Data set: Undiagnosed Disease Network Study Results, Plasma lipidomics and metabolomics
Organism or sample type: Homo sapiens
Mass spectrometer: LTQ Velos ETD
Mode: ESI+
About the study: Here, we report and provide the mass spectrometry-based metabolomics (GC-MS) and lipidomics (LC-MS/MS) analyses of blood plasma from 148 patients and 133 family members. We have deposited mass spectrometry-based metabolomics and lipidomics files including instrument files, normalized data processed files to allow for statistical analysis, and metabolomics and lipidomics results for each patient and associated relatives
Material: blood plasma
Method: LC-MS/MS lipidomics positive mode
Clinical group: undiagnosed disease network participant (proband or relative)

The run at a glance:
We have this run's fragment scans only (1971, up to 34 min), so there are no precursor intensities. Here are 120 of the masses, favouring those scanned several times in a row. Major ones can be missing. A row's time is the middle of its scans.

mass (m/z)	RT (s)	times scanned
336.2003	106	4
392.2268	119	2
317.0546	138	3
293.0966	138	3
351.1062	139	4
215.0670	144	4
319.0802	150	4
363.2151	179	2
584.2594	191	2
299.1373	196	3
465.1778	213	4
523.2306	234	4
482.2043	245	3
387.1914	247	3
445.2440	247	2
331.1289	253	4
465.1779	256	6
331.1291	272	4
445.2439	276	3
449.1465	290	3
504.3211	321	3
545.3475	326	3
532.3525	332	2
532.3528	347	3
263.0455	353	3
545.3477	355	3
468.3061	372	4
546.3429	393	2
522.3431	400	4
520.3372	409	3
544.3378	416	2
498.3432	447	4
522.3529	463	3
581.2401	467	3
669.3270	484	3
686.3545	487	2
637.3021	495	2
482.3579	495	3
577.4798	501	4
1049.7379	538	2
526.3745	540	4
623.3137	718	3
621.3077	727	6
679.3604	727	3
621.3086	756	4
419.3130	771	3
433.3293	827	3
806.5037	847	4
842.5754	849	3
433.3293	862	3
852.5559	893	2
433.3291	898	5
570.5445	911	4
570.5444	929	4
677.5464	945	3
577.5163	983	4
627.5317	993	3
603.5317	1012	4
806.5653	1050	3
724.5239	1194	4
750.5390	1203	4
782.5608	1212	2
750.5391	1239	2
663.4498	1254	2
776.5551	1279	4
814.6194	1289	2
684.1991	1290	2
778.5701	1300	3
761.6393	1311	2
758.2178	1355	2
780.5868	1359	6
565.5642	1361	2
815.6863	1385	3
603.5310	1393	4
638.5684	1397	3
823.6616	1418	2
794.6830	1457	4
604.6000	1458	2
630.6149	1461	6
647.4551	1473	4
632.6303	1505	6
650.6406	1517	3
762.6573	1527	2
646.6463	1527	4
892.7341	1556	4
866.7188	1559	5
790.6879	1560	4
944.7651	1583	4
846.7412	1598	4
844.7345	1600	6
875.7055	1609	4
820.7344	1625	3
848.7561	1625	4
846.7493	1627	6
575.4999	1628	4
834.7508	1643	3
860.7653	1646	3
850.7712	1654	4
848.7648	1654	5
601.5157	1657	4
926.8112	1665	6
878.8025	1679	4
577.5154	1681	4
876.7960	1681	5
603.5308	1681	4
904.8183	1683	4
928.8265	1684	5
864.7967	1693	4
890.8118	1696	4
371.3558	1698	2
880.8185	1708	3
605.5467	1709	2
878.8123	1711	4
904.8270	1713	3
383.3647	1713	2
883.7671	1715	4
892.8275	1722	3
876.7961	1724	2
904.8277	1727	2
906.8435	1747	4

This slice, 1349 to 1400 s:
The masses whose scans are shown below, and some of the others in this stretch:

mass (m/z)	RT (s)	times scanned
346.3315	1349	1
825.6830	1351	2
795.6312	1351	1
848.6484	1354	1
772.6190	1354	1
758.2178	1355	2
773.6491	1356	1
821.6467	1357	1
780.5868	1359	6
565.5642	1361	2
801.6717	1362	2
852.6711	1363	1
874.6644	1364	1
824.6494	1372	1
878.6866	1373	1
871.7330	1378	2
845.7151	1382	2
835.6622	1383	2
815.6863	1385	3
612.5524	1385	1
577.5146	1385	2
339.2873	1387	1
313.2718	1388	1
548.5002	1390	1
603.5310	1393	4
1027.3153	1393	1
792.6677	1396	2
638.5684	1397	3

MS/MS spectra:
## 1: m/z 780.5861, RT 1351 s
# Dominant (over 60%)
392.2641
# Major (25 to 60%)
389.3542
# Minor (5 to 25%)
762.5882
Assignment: Best ion formula, uncertain: C45H83NO7P+.

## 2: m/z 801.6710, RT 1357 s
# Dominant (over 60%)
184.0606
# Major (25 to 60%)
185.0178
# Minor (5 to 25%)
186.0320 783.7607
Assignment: Best ion formula, uncertain: C46H92N2O6P+. What was isolated is the M+2 isotope of that ion.

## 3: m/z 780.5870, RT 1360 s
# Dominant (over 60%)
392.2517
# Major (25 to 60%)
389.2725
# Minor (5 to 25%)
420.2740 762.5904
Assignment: Ion formula C45H83NO7P+; adduct and structure open. A better scan would help confirm this.

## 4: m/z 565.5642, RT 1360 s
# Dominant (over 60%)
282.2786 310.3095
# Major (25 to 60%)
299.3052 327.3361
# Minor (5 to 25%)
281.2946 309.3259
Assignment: Likely N-[2-(hexadecanoylamino)ethyl]octadecanamide, CCCCCCCCCCCCCCCCCC(=O)NCCNC(=O)CCCCCCCCCCCCCCC or a close isomer (C36H72N2O2, [M+H]+). Likely class: Fatty Acyls.
Fragment ions:
m/z 327.3361 C20H43N2O+
m/z 310.3095 C20H40NO+
m/z 309.3259 C20H41N2+
m/z 299.3052 C18H39N2O+
m/z 282.2786 C18H36NO+
m/z 281.2946 C18H37N2+

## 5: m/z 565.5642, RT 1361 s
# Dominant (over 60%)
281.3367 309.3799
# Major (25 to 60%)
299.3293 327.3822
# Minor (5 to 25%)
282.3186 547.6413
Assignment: Ion formula C36H73N2O2+; adduct and structure open. A better scan would help confirm this. Some main peaks are unassigned, so the spectrum may be mixed.

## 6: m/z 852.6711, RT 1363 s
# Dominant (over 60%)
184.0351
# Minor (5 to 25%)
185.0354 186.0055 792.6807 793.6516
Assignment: Best ion formula, uncertain: C50H93NO7P+. What was isolated is the M+2 isotope of that ion.

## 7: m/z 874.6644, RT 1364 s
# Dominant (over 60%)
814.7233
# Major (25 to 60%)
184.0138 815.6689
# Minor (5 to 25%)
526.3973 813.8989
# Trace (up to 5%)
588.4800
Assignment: Ion formula C52H93NO7P+; adduct and structure open. A better scan would help confirm this.

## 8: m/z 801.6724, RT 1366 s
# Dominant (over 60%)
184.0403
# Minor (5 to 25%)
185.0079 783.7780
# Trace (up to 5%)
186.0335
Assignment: Best ion formula, uncertain: C46H92N2O6P+. What was isolated is the M+2 isotope of that ion.

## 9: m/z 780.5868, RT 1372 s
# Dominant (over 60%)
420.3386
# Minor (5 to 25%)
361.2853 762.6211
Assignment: Best ion formula, uncertain: C45H83NO7P+.
Fragment ions:
m/z 361.2853 C20H42O3P+

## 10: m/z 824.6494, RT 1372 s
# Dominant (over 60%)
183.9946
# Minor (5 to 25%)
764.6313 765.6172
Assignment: C48H91NO7P+; most likely C48H92NO8P as [M+H-H2O]+. No structure assigned. A better scan would help confirm this.
Fragment ions:
m/z 764.6313 C46H87NO5P+

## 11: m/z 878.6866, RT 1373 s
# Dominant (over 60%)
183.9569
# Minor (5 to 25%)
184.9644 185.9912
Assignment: Best ion formula, uncertain: C52H95NO7P+. What was isolated is the M+2 isotope of that ion.

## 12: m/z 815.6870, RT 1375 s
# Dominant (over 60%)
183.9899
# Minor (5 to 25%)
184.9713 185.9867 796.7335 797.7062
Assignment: Ion formula C47H94N2O6P+; adduct and structure open. What was isolated is the M+2 isotope of that ion.

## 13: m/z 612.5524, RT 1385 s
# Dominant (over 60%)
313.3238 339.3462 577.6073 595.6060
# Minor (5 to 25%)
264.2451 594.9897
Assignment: Ion formula C37H74NO5+; adduct and structure open. A better scan would help confirm this. Some main peaks are unassigned, so the spectrum may be mixed.

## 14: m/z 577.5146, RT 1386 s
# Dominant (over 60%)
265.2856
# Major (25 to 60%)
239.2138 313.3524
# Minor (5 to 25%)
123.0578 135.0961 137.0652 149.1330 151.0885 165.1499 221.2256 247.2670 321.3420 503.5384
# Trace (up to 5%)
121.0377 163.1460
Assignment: Ion formula C37H69O4+; adduct and structure open. A better scan would help confirm this.

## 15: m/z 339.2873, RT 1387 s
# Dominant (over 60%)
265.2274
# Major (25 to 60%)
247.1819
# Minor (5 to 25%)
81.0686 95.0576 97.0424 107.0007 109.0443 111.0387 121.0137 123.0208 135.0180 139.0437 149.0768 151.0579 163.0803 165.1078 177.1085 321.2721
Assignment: Ion formula C21H39O3+; adduct and structure open. A better scan would help confirm this. Some main peaks are unassigned, so the spectrum may be mixed.

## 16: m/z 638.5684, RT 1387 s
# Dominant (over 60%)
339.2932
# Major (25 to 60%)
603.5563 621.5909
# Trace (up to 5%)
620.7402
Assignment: Best ion formula, uncertain: C39H76NO5+.

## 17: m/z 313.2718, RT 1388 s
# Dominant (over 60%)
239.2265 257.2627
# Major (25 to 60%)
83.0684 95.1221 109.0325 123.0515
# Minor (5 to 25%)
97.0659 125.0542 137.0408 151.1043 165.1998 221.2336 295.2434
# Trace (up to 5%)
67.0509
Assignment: Best ion formula, uncertain: C19H37O3+. A better scan would help confirm this. Some main peaks are unassigned, so the spectrum may be mixed.

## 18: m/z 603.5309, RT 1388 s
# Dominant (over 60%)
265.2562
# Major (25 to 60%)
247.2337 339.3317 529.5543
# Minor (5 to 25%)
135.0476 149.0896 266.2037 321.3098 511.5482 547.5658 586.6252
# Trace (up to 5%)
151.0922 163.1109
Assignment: Best ion formula, uncertain: C39H71O4+. Some main peaks are unassigned, so the spectrum may be mixed.

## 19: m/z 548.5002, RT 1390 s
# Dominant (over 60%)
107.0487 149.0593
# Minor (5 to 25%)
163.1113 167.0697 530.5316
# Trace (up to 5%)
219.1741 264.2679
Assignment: Likely Irganox 1076, CCCCCCCCCCCCCCCCCCOC(=O)CCc1cc(C(C)(C)C)c(O)c(C(C)(C)C)c1 or a close isomer (C35H62O3, [M+NH4]+). Likely class: Fatty Acyls.
Fragment ions:
m/z 264.2679 C18H34N+
m/z 219.1741 C15H23O+
m/z 167.0697 C9H11O3+
m/z 163.1113 C11H15O+
m/z 149.0593 C9H9O2+
m/z 107.0487 C7H7O+

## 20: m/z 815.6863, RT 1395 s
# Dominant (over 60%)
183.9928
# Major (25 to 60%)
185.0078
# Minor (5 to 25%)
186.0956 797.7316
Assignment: Best ion formula, uncertain: C47H94N2O6P+. What was isolated is the M+2 isotope of that ion.

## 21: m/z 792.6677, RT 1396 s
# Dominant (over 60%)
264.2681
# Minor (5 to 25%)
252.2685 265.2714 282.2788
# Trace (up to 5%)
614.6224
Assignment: Likely the lipid HexCer 42:2;O2 (C48H91NO8, [M+H-H2O]+).
Fragment ions:
m/z 614.6224 C42H80NO+
m/z 282.2788 C18H36NO+
m/z 264.2681 C18H34N+
m/z 252.2685 C17H34N+

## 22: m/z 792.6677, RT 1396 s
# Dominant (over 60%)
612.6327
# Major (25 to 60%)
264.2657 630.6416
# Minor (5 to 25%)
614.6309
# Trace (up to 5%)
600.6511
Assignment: Ion formula C48H90NO7+; adduct and structure open. A better scan would help confirm this.

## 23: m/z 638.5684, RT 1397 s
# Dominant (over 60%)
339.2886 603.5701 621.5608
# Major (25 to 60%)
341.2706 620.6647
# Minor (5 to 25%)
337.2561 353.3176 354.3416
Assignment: Ion formula C39H76NO5+; adduct and structure open. Some main peaks are unassigned, so the spectrum may be mixed.

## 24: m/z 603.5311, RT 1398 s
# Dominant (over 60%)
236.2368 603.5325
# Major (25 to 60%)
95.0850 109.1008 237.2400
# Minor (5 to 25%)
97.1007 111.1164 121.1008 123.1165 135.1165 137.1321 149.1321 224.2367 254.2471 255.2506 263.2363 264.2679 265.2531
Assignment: Ion formula C39H71O4+; adduct and structure open. Likely class: Glycerolipids.
Fragment ions:
m/z 603.5325 C39H71O4+ (precursor)
m/z 263.2363 C18H31O+
m/z 149.1321 C11H17+
m/z 137.1321 C10H17+
m/z 135.1165 C10H15+
m/z 123.1165 C9H15+
m/z 121.1008 C9H13+
m/z 111.1164 C8H15+
m/z 109.1008 C8H13+
m/z 97.1007 C7H13+
m/z 95.0850 C7H11+

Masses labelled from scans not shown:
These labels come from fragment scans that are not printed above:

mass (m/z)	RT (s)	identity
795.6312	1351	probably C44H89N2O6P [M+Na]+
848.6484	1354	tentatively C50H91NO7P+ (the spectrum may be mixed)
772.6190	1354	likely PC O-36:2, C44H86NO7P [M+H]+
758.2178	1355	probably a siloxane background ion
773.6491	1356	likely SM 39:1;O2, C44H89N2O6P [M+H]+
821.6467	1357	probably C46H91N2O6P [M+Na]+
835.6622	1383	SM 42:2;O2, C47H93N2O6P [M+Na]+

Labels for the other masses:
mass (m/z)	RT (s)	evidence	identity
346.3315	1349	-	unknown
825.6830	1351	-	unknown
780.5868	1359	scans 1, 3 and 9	tentatively C45H83NO7P+
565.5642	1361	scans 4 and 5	likely N-[2-(hexadecanoylamino)ethyl]octadecanamide or an isomer, C36H72N2O2 [M+H]+, usually a lab contaminant
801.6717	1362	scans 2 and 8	perhaps an isotope peak of C46H92N2O6P+
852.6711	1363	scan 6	perhaps an isotope peak of C50H93NO7P+
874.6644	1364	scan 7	probably C52H93NO7P+
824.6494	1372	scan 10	probably C48H92NO8P [M+H-H2O]+
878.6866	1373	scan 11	perhaps an isotope peak of C52H95NO7P+
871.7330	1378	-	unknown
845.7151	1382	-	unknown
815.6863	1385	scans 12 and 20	perhaps an isotope peak of C47H94N2O6P+
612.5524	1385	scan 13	probably C37H74NO5+ (the spectrum may be mixed)
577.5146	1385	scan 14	probably C37H69O4+
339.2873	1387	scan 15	probably C21H39O3+ (the spectrum may be mixed)
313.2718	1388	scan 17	tentatively C19H37O3+ (the spectrum may be mixed)
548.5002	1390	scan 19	likely Irganox 1076 or an isomer, C35H62O3 [M+NH4]+, usually a lab contaminant
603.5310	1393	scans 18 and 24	tentatively C39H71O4+ (the spectrum may be mixed)
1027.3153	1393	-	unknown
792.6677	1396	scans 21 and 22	likely HexCer 42:2;O2, C48H91NO8 [M+H-H2O]+
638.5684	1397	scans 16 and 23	tentatively C39H76NO5+